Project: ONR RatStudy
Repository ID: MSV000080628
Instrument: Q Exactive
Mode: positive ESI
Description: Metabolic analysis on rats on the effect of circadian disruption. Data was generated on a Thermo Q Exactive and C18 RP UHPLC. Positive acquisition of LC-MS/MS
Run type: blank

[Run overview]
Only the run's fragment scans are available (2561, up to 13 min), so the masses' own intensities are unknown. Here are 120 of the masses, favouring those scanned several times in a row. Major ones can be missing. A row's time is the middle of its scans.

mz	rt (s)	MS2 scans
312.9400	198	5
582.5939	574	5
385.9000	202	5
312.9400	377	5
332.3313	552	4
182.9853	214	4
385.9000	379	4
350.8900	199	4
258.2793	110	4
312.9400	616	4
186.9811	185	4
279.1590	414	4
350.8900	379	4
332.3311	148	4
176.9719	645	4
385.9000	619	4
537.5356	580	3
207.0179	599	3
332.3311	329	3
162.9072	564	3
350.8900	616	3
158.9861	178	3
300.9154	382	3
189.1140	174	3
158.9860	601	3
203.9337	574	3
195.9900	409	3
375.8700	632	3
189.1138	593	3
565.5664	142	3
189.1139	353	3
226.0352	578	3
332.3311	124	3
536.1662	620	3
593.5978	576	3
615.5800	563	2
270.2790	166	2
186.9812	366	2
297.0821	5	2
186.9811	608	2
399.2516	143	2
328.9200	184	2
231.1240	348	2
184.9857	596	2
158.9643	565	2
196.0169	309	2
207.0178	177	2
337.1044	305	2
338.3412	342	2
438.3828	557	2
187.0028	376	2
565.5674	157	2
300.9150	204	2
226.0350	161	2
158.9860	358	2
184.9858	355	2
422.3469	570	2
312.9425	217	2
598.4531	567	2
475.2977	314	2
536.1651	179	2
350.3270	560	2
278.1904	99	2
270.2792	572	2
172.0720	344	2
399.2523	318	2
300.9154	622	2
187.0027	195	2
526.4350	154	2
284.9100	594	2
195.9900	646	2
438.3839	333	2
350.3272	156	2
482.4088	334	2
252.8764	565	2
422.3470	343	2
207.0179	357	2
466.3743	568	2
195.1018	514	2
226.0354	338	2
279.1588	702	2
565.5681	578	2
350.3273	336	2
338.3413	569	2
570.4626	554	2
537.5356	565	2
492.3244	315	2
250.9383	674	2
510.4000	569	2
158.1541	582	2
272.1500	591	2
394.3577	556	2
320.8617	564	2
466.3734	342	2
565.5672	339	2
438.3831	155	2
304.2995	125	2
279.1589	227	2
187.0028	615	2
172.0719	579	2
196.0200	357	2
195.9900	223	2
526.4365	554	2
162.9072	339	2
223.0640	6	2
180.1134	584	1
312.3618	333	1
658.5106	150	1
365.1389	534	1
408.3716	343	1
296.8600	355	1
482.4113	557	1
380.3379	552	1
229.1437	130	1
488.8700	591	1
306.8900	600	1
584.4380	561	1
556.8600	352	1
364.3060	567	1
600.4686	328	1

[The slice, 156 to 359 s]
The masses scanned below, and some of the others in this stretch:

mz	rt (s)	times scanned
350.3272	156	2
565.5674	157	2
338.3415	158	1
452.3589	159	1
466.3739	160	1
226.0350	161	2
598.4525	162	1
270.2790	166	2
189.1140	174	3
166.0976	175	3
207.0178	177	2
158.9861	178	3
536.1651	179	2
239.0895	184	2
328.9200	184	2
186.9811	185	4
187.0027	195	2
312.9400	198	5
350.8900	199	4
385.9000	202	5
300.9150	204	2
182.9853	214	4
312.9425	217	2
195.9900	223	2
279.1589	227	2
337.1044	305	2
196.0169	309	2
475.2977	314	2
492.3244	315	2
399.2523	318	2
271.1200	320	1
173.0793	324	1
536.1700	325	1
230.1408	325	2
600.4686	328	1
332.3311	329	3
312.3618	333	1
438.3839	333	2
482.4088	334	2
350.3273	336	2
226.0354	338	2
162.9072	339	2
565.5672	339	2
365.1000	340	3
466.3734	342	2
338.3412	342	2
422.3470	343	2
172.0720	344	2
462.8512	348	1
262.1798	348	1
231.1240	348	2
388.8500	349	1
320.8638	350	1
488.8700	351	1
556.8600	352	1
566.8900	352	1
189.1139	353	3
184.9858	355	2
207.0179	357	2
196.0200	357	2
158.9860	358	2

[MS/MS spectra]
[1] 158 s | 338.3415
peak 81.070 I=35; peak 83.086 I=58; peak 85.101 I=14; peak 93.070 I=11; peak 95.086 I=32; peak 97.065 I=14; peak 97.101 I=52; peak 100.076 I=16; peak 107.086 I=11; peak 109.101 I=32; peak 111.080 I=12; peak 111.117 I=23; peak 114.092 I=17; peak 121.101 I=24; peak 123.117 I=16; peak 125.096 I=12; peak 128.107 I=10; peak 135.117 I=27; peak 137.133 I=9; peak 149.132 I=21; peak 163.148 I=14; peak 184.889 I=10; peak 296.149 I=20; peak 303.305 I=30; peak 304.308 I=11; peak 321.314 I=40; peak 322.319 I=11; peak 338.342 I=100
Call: Composition C22H44NO+; not identified further. Estimated probability 1.00.
Annotated peaks:
- 338.342: C22H44NO+ precursor
- 321.314: C22H41O+ (loss of NH3)
- 303.305: C22H39+ (loss of H2O + NH3)
- 163.148: C12H19+
- 149.132: C11H17+
- 137.133: C10H17+
- 135.117: C10H15+
- 128.107: C7H14NO+
- 125.096: C8H13O+
- 123.117: C9H15+
- 121.101: C9H13+
- 114.092: C6H12NO+
- 111.117: C8H15+
- 111.080: C7H11O+
- 109.101: C8H13+
- 107.086: C8H11+
- 100.076: C5H10NO+
- 97.101: C7H13+
- 97.065: C6H9O+
- 95.086: C7H11+
- 93.070: C7H9+
- 85.101: C6H13+
- 83.086: C6H11+
- 81.070: C6H9+

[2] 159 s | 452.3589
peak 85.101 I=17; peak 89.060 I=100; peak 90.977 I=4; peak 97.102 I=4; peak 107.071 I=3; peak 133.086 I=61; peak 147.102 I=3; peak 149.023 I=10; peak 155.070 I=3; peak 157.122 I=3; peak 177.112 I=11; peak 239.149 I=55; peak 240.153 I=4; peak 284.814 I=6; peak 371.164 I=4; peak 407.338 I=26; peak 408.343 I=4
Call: C23H50NO7+; most likely C23H46O7 as [M+NH4]+. No structure assigned. Estimated probability 0.93. Likely class: Carboxylic acids and derivatives.
Candidates for C23H46O7 [M+NH4]+, with the chance of each:
- C=CCCCCCCCCCOCCOCCOCCOCCOCCOCCO: 0.08
- CCCCCCCCCCCCOCCOCCOCCOCCOCCOC=O (in silico): 0.08
- other: 0.84
Annotated peaks:
- 407.338: C22H47O6+ (loss of CH3NO)
- 239.149: C10H23O6+
- 177.112: C8H17O4+
- 133.086: C6H13O3+
- 89.060: C4H9O2+
- 85.101: C6H13+

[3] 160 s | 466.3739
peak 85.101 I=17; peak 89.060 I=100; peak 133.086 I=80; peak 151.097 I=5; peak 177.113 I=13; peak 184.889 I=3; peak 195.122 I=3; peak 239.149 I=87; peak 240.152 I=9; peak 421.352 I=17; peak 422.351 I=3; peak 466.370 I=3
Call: C24H52NO7+; most likely C24H48O7 as [M+NH4]+. No structure assigned. Estimated probability 0.96. Likely class: Carboxylic acids and derivatives.
Annotated peaks:
- 466.370: C24H52NO7+ precursor
- 421.352: C23H49O6+ (loss of CH3NO)
- 239.149: C10H23O6+
- 151.097: C6H15O4+
- 85.101: C6H13+

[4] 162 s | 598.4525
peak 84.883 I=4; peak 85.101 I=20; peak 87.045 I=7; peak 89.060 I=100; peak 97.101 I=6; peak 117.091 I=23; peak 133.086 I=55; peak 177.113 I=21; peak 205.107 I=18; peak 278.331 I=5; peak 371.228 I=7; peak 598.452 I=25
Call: C30H64NO10+; most likely C30H60O10 as [M+NH4]+. No structure assigned. Estimated probability 0.97.
Candidates for C30H60O10 [M+NH4]+, with the chance of each:
- CCCCCCCCCCCCCC(=O)OCCOCCOCCOCCOCCOCCOCCOCCO: 0.22
- other: 0.78
Annotated peaks:
- 598.452: C30H64NO10+ precursor
- 371.228: C16H35O9+
- 205.107: C9H17O5+
- 177.113: C8H17O4+
- 133.086: C6H13O3+
- 117.091: C6H13O2+
- 97.101: C7H13+
- 89.060: C4H9O2+
- 87.045: C4H7O2+
- 85.101: C6H13+

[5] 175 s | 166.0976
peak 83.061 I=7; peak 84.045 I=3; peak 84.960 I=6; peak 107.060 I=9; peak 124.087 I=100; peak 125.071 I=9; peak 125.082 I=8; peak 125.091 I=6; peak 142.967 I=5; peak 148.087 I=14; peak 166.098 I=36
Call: C8H12N3O+; most likely C8H11N3O as [M+H]+. No structure assigned. Estimated probability 0.88.
Candidates for C8H11N3O [M+H]+, with the chance of each:
- N-(2,5-dimethylpyrimidin-4-yl)acetamide, CC(=O)Nc1nc(C)ncc1C (in silico): 0.09
- CC(=O)Nc1cnc(C)nc1C (in silico): 0.04
- CC(=O)Nc1nc(C)cnc1C (in silico): 0.04
- other: 0.83
Annotated peaks:
- 166.098: C8H12N3O+ precursor
- 148.087: C8H10N3+ (loss of H2O)
- 125.071: C6H9N2O+ (loss of C2H3N)
- 124.087: C6H10N3+ (loss of C2H2O)
- 107.060: C6H7N2+ (loss of C2H5NO)
- 83.061: C4H7N2+ (loss of C4H5NO)

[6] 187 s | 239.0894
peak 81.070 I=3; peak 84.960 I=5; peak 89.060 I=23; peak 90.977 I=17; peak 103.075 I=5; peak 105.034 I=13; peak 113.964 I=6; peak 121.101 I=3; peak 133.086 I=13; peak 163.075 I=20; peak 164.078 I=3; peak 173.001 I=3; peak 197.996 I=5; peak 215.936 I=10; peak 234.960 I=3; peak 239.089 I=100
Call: Composition C10H16NaO5+; not identified further. This ion alone may not settle the call. Estimated probability 0.97.
Annotated peaks:
- 239.089: C10H16NaO5+ precursor
- 163.075: C10H11O2+
- 133.086: C6H13O3+
- 121.101: C9H13+
- 105.034: C7H5O+
- 103.075: C5H11O2+
- 89.060: C4H9O2+
- 81.070: C6H9+

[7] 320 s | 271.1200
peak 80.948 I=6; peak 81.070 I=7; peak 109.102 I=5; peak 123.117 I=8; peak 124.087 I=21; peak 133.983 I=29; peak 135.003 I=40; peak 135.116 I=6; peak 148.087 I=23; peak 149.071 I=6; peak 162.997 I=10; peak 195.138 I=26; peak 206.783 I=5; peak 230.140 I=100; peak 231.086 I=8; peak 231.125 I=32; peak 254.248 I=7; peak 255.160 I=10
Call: Unknown.

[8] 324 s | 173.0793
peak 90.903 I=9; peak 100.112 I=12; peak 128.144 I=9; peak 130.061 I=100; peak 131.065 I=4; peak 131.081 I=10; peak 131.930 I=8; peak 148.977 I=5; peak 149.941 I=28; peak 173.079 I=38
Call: Unknown.

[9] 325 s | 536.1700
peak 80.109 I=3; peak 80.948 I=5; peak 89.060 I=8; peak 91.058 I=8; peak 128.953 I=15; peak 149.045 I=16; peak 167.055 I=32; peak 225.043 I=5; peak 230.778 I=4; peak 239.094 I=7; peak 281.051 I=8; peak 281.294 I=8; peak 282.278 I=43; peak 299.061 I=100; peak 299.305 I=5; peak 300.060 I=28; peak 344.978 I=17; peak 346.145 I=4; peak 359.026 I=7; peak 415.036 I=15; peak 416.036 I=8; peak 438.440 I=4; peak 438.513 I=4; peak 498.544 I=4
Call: Reads as siloxane background ion. Estimated probability 0.95.

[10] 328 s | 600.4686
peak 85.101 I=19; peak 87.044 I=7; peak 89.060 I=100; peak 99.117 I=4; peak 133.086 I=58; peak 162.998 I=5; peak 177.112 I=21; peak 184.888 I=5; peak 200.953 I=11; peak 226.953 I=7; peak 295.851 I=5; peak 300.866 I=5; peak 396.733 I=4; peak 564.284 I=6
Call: Likely Polidocanol, CCCCCCCCCCCCOCCOCCOCCOCCOCCOCCOCCOCCOCCO or a close isomer (C30H62O10, [M+NH4]+). Estimated probability 0.90.
Candidates for C30H62O10 [M+NH4]+, with the chance of each:
- Polidocanol, CCCCCCCCCCCCOCCOCCOCCOCCOCCOCCOCCOCCOCCO: 0.41
- other: 0.59
Annotated peaks:
- 177.112: C8H17O4+
- 133.086: C6H13O3+
- 99.117: C7H15+
- 89.060: C4H9O2+
- 87.044: C4H7O2+
- 85.101: C6H13+

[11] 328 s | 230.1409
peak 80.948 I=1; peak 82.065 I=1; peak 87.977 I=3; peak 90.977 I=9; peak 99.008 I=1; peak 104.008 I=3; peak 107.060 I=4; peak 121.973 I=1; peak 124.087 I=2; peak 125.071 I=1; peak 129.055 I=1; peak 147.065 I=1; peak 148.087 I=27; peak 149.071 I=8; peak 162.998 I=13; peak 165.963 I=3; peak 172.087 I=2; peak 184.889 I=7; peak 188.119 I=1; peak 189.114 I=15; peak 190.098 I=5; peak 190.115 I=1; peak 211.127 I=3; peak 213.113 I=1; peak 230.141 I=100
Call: Ion formula probably C12H16N5+.

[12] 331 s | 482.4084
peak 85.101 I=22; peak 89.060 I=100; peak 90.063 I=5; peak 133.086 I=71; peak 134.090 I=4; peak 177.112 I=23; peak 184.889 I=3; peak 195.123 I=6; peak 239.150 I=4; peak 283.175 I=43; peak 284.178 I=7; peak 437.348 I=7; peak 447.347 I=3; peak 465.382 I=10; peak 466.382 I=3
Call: C25H56NO7+; most likely C25H52O7 as [M+NH4]+. No structure assigned. Estimated probability 0.86.
Candidates for C25H52O7 [M+NH4]+, with the chance of each:
- CCCCCCCCCCCCCOCCOCCOCCOCCOCCOCCO: 0.14
- CCCCCCCCCCCC(C)OCCOCCOCCOCCOCCOCCO (in silico): 0.08
- other: 0.78
Annotated peaks:
- 465.382: C25H53O7+ (loss of NH3)
- 437.348: C23H49O7+ (loss of C2H7N)
- 283.175: C12H27O7+
- 195.123: C8H19O5+
- 85.101: C6H13+

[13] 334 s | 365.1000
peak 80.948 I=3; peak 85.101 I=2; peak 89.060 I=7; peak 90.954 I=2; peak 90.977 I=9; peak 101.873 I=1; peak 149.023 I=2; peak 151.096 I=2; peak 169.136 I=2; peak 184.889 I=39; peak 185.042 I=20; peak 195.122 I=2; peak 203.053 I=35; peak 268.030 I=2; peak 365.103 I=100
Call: No confident match or formula.

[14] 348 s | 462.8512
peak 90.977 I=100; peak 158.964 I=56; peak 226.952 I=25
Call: Probably not a sample metabolite as such: salt cluster ion, C4H8O10Cl2Na6K+. Estimated probability 0.87.

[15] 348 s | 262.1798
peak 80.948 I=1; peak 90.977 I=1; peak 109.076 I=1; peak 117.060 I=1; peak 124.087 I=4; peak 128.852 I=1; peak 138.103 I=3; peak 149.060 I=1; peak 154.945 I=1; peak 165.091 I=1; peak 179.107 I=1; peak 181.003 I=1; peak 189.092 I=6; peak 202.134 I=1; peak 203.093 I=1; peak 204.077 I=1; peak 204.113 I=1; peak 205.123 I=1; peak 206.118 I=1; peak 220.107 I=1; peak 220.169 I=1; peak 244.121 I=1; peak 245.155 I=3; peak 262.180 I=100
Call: Ion formula probably C16H24NO2+. A better scan would help confirm this. Estimated probability 0.68.
Annotated peaks:
- 262.180: C16H24NO2+ precursor
- 245.155: C16H21O2+ (loss of NH3)
- 220.169: C14H22NO+ (loss of C2H2O)
- 206.118: C12H16NO2+ (loss of C4H8)
- 205.123: C13H17O2+ (loss of C3H7N)
- 202.134: C14H18O+•
- 189.092: C12H13O2+ (loss of C4H11N)
- 179.107: C11H15O2+ (loss of C5H9N)
- 165.091: C10H13O2+ (loss of C6H11N)
- 149.060: C9H9O2+

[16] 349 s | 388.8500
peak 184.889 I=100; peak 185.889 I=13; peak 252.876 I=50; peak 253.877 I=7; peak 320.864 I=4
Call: Reads as inorganic or metal-containing ion. Estimated probability 0.80.

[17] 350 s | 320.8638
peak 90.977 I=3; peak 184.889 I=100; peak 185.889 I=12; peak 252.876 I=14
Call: Reads as inorganic or metal-containing ion. Estimated probability 0.80.

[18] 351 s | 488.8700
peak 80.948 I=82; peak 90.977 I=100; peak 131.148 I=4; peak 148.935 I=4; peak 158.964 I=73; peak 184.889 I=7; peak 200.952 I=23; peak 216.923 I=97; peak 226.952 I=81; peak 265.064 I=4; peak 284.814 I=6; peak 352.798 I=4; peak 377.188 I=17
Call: Reads as inorganic or metal-containing ion. Estimated probability 0.80.

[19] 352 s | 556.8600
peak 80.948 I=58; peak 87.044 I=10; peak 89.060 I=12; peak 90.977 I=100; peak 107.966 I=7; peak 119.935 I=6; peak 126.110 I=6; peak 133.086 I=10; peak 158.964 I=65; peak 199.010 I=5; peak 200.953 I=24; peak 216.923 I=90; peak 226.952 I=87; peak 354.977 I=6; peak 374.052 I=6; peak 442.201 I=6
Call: Reads as inorganic or metal-containing ion. Estimated probability 0.80.

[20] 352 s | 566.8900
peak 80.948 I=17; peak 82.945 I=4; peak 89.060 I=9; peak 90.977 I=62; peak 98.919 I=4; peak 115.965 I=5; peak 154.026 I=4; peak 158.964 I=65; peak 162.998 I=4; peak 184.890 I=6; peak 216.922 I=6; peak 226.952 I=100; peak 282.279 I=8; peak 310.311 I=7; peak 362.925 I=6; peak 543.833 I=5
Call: Reads as salt cluster ion. Estimated probability 0.80.

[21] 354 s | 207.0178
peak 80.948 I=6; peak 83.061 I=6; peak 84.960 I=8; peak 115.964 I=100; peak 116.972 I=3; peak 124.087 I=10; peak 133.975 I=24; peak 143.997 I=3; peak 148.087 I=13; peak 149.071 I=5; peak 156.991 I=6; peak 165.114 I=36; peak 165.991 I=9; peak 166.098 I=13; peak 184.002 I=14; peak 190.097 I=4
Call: Reads as inorganic or metal-containing ion. A better scan would help confirm this. Estimated probability 0.76.

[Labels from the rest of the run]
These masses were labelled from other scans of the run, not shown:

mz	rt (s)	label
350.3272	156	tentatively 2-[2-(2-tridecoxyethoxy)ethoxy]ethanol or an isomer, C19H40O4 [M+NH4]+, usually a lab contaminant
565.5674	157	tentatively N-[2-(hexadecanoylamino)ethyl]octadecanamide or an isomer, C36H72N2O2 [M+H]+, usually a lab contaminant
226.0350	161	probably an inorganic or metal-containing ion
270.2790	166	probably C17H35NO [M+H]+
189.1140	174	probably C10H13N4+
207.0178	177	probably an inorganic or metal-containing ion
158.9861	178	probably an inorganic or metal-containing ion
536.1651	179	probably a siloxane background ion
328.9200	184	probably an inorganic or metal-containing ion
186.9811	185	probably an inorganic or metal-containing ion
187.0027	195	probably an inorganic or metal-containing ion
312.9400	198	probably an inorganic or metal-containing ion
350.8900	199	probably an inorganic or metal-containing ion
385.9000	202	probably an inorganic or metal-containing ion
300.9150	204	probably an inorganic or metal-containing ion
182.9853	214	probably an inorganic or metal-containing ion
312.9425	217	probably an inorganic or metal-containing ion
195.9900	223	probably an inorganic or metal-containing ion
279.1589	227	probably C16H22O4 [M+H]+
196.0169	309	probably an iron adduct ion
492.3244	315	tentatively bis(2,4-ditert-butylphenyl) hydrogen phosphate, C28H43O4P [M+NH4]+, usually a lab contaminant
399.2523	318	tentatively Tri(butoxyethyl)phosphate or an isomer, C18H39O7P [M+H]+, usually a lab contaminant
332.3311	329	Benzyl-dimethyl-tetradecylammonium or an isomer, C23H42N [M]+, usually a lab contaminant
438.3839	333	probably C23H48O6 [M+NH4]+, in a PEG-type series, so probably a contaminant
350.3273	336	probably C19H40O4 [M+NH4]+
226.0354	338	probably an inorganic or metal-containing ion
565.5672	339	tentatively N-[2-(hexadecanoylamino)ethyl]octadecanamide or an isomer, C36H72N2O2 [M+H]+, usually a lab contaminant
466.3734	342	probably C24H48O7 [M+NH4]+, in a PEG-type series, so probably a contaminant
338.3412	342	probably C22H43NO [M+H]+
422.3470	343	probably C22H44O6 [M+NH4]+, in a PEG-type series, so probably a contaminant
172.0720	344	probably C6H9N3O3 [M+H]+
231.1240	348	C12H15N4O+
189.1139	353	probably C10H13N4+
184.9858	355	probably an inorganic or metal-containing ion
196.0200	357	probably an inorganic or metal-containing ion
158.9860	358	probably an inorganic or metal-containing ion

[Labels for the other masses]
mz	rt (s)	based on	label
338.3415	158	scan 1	C22H44NO+
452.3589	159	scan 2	probably C23H46O7 [M+NH4]+
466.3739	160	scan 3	probably C24H48O7 [M+NH4]+
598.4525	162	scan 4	probably C30H60O10 [M+NH4]+
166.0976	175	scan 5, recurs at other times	probably C8H11N3O [M+H]+ (perhaps background, or a peak's tail)
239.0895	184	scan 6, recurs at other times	probably C10H16NaO5+ (perhaps background, or a peak's tail)
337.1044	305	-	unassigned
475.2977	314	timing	probably [M+H]+ of the molecule that gives 492.3244 (C28H43O4P), usually a lab contaminant
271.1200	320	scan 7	unassigned
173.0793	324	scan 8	unassigned
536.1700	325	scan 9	probably a siloxane background ion
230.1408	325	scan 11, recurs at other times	tentatively C12H16N5+ (perhaps background, or a peak's tail)
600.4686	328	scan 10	likely Polidocanol or an isomer, C30H62O10 [M+NH4]+, usually a lab contaminant
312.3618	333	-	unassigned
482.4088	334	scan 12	probably C25H52O7 [M+NH4]+, in a PEG-type series, so probably a contaminant
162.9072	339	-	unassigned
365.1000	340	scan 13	unassigned
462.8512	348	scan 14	probably a salt cluster ion
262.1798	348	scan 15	tentatively C16H24NO2+
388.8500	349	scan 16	probably an inorganic or metal-containing ion
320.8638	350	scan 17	probably an inorganic or metal-containing ion
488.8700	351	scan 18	probably an inorganic or metal-containing ion
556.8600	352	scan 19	probably an inorganic or metal-containing ion
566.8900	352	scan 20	probably a salt cluster ion
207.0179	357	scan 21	probably an inorganic or metal-containing ion

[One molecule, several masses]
- At 315 s, 2 masses probably come from one molecule, tentatively bis(2,4-ditert-butylphenyl) hydrogen phosphate (C28H43O4P), usually a lab contaminant: 492.3244 [M+NH4]+ and 475.2977 [M+H]+.